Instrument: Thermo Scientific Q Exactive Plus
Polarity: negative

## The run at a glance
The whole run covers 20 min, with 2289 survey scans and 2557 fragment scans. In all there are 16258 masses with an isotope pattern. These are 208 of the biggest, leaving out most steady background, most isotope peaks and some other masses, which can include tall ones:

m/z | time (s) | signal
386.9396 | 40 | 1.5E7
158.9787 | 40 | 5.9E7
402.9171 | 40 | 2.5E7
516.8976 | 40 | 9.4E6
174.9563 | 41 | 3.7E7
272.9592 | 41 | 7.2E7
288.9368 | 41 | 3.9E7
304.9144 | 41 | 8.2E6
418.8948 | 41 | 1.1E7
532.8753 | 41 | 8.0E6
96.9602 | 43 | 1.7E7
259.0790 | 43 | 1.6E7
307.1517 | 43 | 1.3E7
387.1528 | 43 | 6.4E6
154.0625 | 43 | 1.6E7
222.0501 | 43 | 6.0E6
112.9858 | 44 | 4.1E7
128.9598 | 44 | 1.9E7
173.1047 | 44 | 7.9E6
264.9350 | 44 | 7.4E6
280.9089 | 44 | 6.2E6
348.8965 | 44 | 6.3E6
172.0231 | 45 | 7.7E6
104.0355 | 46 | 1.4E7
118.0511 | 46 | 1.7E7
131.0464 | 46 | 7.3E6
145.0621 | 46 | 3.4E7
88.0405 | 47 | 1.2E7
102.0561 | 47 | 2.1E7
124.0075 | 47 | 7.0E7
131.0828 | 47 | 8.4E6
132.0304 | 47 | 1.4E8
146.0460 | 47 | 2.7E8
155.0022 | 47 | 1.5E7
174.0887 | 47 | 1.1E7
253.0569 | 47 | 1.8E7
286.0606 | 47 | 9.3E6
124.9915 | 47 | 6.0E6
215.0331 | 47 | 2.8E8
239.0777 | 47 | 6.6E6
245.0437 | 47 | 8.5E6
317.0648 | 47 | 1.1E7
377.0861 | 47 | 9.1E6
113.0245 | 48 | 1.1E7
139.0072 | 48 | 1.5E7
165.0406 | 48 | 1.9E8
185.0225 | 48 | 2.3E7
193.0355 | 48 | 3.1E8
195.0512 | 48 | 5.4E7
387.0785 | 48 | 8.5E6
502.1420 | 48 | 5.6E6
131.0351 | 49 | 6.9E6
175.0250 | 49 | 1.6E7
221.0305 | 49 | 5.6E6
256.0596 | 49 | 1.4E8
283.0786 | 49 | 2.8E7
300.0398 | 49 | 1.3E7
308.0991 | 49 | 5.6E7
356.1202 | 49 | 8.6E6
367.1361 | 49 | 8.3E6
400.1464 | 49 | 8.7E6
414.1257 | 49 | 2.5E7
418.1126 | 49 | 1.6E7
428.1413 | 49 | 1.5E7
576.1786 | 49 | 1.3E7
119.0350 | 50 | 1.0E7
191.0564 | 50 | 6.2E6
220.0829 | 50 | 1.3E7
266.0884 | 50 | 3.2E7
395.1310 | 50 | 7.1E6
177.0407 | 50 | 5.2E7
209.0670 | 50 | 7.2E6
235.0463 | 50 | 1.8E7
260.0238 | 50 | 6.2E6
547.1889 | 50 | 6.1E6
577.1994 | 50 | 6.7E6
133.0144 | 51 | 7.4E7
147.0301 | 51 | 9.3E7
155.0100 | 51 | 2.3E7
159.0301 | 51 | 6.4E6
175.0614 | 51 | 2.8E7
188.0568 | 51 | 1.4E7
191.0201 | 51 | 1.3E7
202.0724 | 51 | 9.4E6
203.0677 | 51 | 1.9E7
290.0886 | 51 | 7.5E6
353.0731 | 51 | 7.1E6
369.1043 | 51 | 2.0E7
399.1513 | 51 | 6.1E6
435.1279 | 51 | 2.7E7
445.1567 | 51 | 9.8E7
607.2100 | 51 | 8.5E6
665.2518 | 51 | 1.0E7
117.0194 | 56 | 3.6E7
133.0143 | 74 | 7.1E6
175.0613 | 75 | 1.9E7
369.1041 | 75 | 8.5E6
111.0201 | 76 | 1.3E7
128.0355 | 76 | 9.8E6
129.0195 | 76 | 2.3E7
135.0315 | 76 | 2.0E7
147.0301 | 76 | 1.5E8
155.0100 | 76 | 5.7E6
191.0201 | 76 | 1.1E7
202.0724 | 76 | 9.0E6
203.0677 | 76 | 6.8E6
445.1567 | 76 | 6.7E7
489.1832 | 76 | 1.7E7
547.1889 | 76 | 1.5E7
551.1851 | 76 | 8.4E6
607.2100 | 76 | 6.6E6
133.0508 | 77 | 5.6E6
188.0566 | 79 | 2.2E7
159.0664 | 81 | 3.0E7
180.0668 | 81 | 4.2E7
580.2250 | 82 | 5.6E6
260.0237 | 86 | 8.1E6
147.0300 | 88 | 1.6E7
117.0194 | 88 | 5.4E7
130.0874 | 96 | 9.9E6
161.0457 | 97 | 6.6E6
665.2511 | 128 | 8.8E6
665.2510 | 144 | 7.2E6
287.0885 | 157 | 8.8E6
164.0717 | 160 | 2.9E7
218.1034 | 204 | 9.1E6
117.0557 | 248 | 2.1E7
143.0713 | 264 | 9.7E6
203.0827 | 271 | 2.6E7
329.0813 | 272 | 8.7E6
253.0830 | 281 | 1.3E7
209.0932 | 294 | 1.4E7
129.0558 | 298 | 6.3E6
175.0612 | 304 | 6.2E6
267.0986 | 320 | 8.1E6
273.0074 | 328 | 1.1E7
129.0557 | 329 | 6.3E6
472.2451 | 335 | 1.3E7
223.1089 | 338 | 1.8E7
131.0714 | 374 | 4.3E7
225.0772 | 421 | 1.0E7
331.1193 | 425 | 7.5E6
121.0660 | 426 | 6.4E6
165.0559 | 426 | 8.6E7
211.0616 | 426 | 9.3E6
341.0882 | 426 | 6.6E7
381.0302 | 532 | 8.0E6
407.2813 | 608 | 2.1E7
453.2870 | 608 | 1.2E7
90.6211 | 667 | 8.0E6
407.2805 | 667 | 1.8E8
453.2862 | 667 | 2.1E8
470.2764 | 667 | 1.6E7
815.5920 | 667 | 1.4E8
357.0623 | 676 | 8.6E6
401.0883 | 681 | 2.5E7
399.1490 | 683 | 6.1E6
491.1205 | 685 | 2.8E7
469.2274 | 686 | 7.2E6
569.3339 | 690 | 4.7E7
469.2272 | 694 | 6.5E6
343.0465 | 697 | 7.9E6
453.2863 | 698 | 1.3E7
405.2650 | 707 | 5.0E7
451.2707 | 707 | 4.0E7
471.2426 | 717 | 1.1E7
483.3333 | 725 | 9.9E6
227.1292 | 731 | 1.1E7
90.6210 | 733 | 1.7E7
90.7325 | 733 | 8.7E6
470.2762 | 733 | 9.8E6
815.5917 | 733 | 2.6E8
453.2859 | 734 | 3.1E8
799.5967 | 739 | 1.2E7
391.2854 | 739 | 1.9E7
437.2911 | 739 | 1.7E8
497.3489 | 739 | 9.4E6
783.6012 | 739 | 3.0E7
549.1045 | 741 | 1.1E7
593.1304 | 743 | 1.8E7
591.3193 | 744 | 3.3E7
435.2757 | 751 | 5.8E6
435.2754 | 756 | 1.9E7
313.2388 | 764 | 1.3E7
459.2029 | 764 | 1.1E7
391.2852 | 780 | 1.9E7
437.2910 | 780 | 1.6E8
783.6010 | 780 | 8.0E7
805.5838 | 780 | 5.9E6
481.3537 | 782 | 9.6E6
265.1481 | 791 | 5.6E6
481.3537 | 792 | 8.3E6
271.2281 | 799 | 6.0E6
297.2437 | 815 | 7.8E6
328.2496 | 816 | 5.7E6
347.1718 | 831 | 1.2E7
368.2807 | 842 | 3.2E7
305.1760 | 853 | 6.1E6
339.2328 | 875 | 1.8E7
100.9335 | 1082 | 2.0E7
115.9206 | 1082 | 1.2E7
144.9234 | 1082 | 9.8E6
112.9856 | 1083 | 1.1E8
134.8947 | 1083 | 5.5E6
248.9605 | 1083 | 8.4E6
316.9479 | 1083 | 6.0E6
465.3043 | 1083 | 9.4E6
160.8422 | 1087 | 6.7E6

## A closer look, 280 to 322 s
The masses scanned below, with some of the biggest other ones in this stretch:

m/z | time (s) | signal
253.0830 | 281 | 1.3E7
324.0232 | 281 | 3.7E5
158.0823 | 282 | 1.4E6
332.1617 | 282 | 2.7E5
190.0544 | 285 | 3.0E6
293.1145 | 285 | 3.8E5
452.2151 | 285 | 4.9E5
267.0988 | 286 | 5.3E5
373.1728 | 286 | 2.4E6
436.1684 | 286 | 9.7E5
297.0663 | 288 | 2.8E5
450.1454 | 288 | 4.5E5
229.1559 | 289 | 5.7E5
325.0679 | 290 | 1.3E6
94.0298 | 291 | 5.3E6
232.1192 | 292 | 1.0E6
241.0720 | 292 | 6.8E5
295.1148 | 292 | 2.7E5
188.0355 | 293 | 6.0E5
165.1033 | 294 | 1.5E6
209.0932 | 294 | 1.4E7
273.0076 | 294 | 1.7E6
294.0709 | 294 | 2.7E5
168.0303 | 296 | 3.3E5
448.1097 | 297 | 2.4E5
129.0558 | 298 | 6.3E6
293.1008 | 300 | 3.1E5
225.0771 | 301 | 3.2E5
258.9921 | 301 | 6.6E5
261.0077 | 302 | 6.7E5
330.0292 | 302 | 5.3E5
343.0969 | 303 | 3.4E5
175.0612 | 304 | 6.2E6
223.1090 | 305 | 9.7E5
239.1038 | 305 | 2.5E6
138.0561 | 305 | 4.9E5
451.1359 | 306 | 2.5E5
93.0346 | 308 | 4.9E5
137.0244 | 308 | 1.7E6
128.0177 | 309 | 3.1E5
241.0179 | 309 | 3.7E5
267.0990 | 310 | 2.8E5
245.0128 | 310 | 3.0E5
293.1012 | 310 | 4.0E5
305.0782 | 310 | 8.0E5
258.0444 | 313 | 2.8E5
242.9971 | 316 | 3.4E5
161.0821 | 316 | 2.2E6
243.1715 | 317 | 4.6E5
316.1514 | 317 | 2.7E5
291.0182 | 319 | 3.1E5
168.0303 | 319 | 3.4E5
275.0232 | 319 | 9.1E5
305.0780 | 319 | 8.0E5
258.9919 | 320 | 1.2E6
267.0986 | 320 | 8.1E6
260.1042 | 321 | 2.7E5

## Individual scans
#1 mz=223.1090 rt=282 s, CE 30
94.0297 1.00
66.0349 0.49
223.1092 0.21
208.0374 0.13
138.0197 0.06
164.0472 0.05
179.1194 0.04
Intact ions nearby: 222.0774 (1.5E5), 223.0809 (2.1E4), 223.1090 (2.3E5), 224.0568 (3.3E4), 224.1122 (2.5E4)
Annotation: The ion is C11H15N2O3-. Confidence 0.99.

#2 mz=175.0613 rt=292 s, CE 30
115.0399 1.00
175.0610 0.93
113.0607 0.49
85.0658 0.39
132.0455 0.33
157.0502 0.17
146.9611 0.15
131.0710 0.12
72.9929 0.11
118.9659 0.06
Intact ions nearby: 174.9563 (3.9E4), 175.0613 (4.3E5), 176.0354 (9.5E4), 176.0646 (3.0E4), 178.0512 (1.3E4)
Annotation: 2-Isopropylmalic acid, C7H12O5, [M-H]-, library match (level 2). SMILES CC(C)C(O)(CC(=O)O)C(=O)O. Compound class: Lipids and lipid-like molecules > Fatty Acyls.

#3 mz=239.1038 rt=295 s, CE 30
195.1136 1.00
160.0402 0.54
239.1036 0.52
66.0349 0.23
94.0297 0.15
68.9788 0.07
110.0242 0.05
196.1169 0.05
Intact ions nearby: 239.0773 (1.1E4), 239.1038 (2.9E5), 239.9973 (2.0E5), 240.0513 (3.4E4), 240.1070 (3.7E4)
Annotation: Assigned product ions: 195.1136 C10H15N2O2-, 160.0402 C9H6NO2-, 110.0242 C5H4NO2-, 94.0297 C5H4NO-, 66.0349 C4H4N-. C11H15N2O4-; most likely C11H16N2O4 as [M-H]-. No structure assigned. Confidence 0.94. Class: Carboxylic acids and derivatives.
Structure candidates for C11H16N2O4 [M-H]-, most likely first:
17% NC(CCCCn1cccc1C(=O)O)C(=O)O (in silico)
83% something else

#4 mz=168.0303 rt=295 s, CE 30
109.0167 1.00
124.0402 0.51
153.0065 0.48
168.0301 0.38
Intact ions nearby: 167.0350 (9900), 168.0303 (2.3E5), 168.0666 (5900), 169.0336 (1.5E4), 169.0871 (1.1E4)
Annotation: The ion is C7H6NO4-. Confidence 0.99.

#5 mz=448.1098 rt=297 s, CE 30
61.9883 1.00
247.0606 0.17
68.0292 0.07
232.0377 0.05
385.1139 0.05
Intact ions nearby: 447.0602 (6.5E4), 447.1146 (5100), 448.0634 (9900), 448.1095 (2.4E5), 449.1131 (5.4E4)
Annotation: Formula candidates: C17H22NO13- 0.83. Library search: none.

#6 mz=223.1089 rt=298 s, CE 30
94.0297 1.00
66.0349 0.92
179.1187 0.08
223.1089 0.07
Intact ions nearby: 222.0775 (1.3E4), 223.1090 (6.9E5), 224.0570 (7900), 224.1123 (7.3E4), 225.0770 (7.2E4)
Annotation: Assigned product ions: 94.0297 C5H4NO-, 66.0349 C4H4N-. C11H15N2O3-; most likely C11H16N2O3 as [M-H]-. No structure assigned. Confidence 0.98.
Structure candidates for C11H16N2O3 [M-H]-, most likely first:
11% 2-amino-6-(2-formylpyrrol-1-yl)hexanoic acid, NC(CCCCn1cccc1C=O)C(=O)O
89% something else

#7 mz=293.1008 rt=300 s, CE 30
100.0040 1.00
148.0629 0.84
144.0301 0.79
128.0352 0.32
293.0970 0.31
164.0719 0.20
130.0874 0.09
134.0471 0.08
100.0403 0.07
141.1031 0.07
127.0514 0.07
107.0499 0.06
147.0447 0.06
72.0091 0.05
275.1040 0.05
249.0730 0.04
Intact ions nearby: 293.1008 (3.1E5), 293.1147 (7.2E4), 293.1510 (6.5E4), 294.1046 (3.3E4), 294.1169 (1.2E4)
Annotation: Assigned product ions: 148.0629 C6H6N5-, 100.0040 C3H2NO3-. The ion is C11H13N6O4-. Confidence 0.91.

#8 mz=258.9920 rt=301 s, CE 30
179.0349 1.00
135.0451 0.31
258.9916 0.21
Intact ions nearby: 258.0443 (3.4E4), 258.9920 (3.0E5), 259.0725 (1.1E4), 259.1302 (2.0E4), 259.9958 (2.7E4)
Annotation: Fragments: 179.0349 C9H7O4-, 135.0451 C8H7O2-. C9H7O7S-; most likely C9H8O7S as [M-H]-. No structure assigned. Confidence 0.98.
Structure candidates for C9H8O7S [M-H]-, most likely first:
17% caffeic acid 3-sulfate, O=C(O)C=Cc1ccc(O)c(OS(=O)(=O)O)c1
17% Caffeic acid 4-O-sulfate, O=C(O)C=Cc1ccc(OS(=O)(=O)O)c(O)c1
66% something else

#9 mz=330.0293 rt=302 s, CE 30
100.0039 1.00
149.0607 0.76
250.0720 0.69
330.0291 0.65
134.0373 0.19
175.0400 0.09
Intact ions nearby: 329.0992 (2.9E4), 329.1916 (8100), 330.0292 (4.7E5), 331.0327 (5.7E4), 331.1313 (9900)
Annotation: C12H12NO8S-; most likely C12H13NO8S as [M-H]-. No structure assigned. Confidence 0.99. Class: Carboxylic acids and derivatives.
Structure candidates for C12H13NO8S [M-H]-, most likely first:
11% COc1cc(C=CC(=O)NCC(=O)O)ccc1OS(=O)(=O)O (in silico)
89% something else

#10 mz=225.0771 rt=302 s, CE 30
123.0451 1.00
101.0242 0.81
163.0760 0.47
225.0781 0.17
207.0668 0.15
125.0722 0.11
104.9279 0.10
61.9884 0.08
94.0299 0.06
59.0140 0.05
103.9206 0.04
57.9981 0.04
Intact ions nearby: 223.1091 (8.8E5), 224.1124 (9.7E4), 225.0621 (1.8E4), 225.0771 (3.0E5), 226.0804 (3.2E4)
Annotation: The ion is C11H13O5-. Confidence 1.00.

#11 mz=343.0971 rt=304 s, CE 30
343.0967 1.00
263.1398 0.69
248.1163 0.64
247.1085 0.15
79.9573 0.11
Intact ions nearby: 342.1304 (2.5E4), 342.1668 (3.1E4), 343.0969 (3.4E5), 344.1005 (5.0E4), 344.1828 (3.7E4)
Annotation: C14H19N2O6S-; most likely C14H20N2O6S as [M-H]-. No structure assigned. Confidence 0.90.
Structure candidates for C14H20N2O6S [M-H]-, most likely first:
24% COc1cc(C=CC(O)=NCCCCN)ccc1OS(=O)(=O)O
76% something else

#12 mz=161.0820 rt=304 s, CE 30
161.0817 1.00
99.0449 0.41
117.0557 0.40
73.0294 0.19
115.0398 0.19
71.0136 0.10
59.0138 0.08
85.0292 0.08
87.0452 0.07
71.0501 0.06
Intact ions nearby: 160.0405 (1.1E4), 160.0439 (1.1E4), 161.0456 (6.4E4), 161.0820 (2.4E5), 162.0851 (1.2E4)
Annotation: The ion is C7H13O4-. Confidence 1.00.

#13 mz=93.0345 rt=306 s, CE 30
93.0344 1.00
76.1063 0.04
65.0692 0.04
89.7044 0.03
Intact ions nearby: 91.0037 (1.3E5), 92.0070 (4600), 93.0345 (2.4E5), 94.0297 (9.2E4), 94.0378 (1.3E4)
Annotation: Best ion formula, uncertain: C6H5O-. May be an in-source fragment.

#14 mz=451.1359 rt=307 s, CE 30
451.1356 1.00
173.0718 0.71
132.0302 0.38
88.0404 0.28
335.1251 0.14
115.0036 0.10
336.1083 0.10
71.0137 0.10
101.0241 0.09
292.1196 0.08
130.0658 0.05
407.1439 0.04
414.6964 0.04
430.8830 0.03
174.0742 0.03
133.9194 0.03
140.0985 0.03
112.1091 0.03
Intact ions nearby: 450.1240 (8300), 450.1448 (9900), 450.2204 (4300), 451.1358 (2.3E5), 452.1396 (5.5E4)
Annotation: C20H23N2O10-; most likely C20H24N2O10 as [M-H]-. No structure assigned. Confidence 0.99.
Structure candidates for C20H24N2O10 [M-H]-, most likely first:
22% O=C(O)CC(NC(=O)Cc1cn(C2OC(CO)C(O)C(O)C2O)c2ccccc12)C(=O)O (in silico)
78% something else

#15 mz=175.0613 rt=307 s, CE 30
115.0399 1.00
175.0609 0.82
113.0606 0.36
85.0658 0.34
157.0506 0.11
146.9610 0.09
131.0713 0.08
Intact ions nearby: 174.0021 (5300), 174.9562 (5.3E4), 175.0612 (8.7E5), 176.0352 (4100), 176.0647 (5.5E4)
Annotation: Neutral losses: C2H4O2 (acetic acid) to 115.0399. Putatively 2-Isopropylmalic acid (C7H12O5, [M-H]-): OC(=O)CC(O)(C(=O)O)C(C)C A positional isomer or stereoisomer could give the same spectrum. (Lipids and lipid-like molecules > Fatty Acyls)

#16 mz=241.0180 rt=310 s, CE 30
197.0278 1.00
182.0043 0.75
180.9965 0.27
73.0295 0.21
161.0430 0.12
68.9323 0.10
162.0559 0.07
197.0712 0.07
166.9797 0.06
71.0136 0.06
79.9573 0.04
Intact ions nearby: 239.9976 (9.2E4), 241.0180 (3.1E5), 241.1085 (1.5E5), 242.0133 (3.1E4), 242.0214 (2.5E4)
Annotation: The ion is best explained as C10H9O5S-.

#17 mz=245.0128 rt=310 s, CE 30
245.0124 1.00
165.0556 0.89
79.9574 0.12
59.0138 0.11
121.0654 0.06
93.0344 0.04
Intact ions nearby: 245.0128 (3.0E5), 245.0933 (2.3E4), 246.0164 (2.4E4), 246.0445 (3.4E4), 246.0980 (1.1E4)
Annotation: Fragments: 165.0556 C9H9O3-, 59.0138 C2H3O2-. C9H9O6S-; most likely C9H10O6S as [M-H]-. No structure assigned. Confidence 0.97.
Structure candidates for C9H10O6S [M-H]-, most likely first:
13% 2-[4-(sulfooxy)phenyl]propanoic acid, CC(C(=O)O)c1ccc(OS(=O)(=O)O)cc1
12% 3-[4-(sulfooxy)phenyl]propanoic acid, O=C(O)CCc1ccc(OS(=O)(=O)O)cc1
11% 3-(3-Hydroxyphenyl)propionic acid sulfate, O=C(O)CCc1cccc(OS(=O)(=O)O)c1
64% something else

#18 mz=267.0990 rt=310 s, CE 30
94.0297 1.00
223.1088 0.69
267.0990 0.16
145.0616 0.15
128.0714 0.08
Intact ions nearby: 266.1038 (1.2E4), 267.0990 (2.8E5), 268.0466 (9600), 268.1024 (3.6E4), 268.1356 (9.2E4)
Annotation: Assigned product ions: 223.1088 C11H15N2O3-, 94.0297 C5H4NO-. C12H15N2O5-; most likely C12H16N2O5 as [M-H]-. No structure assigned. Confidence 0.97.
Structure candidates for C12H16N2O5 [M-H]-, most likely first:
18% NC(CCCCn1cc(C(=O)O)ccc1=O)C(=O)O
15% NC(CCCCn1c(C=O)ccc1C(=O)O)C(=O)O (in silico)
67% something else

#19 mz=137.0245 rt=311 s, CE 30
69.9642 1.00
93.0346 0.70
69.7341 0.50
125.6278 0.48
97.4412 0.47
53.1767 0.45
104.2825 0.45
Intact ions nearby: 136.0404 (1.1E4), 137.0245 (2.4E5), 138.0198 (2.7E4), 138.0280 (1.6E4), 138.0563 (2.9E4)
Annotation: Mass differences fit CO2 to 93.0346. The ion is C7H5O3-. A better scan would help confirm this. Some main peaks are unassigned, so the spectrum may be mixed.

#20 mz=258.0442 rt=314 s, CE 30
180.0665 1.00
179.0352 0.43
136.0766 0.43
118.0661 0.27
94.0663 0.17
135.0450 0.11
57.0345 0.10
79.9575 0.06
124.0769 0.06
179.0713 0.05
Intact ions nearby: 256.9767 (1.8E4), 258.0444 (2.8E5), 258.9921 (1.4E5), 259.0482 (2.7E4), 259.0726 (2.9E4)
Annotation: C10H12NO5S-; most likely C10H13NO5S as [M-H]-. No structure assigned. Confidence 0.92.

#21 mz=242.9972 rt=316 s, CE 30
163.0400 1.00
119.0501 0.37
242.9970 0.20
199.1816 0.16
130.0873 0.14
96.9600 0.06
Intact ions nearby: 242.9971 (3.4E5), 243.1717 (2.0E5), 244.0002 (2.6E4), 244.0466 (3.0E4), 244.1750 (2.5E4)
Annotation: Peaks explained: 163.0400 C9H7O3-, 119.0501 C8H7O-. C9H7O6S-; most likely C9H8O6S as [M-H]-. No structure assigned. Confidence 0.97. Class: Cinnamic acids and derivatives.

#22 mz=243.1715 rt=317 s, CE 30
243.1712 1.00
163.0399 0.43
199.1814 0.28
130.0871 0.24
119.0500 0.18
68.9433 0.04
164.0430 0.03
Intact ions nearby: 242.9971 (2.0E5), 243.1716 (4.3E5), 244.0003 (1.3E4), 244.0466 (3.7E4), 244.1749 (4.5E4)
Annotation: Mass differences fit CO2 to 199.1814. Assigned ions: 199.1814 C11H23N2O-, 130.0871 C6H12NO2-. C12H23N2O3-; most likely C12H24N2O3 as [M-H]-. No structure assigned. Confidence 0.97. Class: Carboxylic acids and derivatives.
Structure candidates for C12H24N2O3 [M-H]-, most likely first:
10% H-Leu-Ile-OH, CCC(C)C(NC(=O)C(N)CC(C)C)C(=O)O
6% Isoleucylisoleucine, CCC(C)C(N)C(=O)NC(C(=O)O)C(C)CC
5% H-Ile-Leu-OH, CCC(C)C(N)C(=O)NC(CC(C)C)C(=O)O
4% Leucylleucine, CC(C)CC(N)C(=O)NC(CC(C)C)C(=O)O
75% something else

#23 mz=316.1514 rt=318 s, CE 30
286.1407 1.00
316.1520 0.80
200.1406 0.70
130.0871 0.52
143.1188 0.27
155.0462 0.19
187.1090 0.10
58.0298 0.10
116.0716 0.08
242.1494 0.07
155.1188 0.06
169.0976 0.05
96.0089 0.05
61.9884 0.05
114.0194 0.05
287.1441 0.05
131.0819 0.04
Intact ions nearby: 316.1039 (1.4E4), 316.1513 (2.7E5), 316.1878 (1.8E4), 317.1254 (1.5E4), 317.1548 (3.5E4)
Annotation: Fragments: 286.1407 C12H20N3O5-, 200.1406 C9H18N3O2-, 143.1188 C7H15N2O-, 130.0871 C6H12NO2-. C13H22N3O6-; most likely C13H23N3O6 as [M-H]-. No structure assigned. Confidence 0.99.

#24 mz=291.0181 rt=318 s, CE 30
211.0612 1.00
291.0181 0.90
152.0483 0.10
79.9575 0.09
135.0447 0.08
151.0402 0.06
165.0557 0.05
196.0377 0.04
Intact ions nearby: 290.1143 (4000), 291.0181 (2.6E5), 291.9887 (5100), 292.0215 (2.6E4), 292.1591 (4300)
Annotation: The ion is C10H11O8S-. Confidence 1.00. Class: Phenylpropanoic acids.

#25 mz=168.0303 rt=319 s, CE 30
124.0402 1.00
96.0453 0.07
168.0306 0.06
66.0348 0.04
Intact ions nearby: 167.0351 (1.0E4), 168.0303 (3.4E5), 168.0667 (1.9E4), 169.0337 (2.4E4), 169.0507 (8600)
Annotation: Fragments: 124.0402 C6H6NO2-, 96.0453 C5H6NO-. The ion is C7H6NO4-. Confidence 0.99.

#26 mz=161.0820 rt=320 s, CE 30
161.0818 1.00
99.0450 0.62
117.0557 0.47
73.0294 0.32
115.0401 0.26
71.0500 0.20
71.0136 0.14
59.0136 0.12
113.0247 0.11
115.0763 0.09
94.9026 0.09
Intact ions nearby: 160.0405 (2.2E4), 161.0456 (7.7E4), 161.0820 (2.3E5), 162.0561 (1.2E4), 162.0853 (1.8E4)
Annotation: Assigned ions: 117.0557 C5H9O3-, 99.0450 C5H7O2-. The ion is C7H13O4-. Confidence 1.00.

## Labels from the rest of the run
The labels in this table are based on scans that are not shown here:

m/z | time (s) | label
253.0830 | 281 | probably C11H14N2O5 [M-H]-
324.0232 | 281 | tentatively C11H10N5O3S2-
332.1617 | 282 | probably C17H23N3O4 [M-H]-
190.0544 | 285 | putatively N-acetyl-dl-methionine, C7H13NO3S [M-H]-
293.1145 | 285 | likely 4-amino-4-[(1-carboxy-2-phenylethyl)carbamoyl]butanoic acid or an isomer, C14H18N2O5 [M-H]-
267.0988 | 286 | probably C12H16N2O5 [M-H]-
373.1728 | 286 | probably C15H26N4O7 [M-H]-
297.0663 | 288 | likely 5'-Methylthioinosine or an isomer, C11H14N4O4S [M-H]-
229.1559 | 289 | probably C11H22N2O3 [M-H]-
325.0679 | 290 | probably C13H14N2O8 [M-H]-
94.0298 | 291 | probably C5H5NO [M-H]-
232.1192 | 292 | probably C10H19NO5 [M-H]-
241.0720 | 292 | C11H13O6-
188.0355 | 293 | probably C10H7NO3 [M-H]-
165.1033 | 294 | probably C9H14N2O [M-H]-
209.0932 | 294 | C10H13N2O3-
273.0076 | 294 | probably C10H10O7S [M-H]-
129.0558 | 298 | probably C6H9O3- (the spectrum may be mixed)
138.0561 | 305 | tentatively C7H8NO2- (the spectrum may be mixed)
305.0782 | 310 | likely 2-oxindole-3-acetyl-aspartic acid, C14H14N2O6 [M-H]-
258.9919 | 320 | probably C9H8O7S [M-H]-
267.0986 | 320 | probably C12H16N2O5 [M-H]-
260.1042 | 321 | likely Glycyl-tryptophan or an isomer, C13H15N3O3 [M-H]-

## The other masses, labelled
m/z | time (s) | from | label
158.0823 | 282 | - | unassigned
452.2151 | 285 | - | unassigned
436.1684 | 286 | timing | probably [M+NO3]- of the molecule that gives 373.1728 (C15H26N4O7)
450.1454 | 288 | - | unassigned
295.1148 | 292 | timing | probably [M+NO3]- of the molecule that gives 232.1192 (C10H19NO5)
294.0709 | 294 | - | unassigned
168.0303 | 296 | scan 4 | C7H6NO4-
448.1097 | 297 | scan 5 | unassigned
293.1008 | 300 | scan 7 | C11H13N6O4-
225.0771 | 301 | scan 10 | C11H13O5-
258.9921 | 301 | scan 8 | probably C9H8O7S [M-H]-
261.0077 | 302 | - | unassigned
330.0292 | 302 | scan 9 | probably C12H13NO8S [M-H]-
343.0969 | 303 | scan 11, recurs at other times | probably C14H20N2O6S [M-H]- (perhaps background, or a peak's tail)
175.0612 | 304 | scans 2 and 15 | putatively 2-Isopropylmalic acid, C7H12O5 [M-H]-
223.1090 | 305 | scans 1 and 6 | probably C11H16N2O3 [M-H]-
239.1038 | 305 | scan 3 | probably C11H16N2O4 [M-H]-
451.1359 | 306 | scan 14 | probably C20H24N2O10 [M-H]-
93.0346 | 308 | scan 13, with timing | C6H5O-, probably an in-source fragment of the molecule that gives 137.0244 (C7H5O3-)
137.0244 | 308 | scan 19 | probably C7H5O3- (the spectrum may be mixed)
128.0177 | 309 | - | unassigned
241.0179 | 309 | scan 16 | C10H9O5S-
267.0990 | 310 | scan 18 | probably C12H16N2O5 [M-H]-
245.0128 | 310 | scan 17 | probably C9H10O6S [M-H]-
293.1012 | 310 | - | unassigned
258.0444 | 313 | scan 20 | probably C10H13NO5S [M-H]-
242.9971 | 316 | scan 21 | probably C9H8O6S [M-H]-
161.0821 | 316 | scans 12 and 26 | C7H13O4-
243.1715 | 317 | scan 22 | probably C12H24N2O3 [M-H]-
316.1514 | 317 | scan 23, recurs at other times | probably C13H23N3O6 [M-H]- (perhaps background, or a peak's tail)
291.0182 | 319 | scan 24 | C10H11O8S-
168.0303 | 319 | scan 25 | C7H6NO4-
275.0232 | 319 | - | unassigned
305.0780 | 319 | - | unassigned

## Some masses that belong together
- At 286 s, 2 masses probably come from one molecule, C15H26N4O7: 373.1728 [M-H]- and 436.1684 [M+NO3]-.
- At 292 s, 2 masses probably come from one molecule, C10H19NO5: 232.1192 [M-H]- and 295.1148 [M+NO3]-.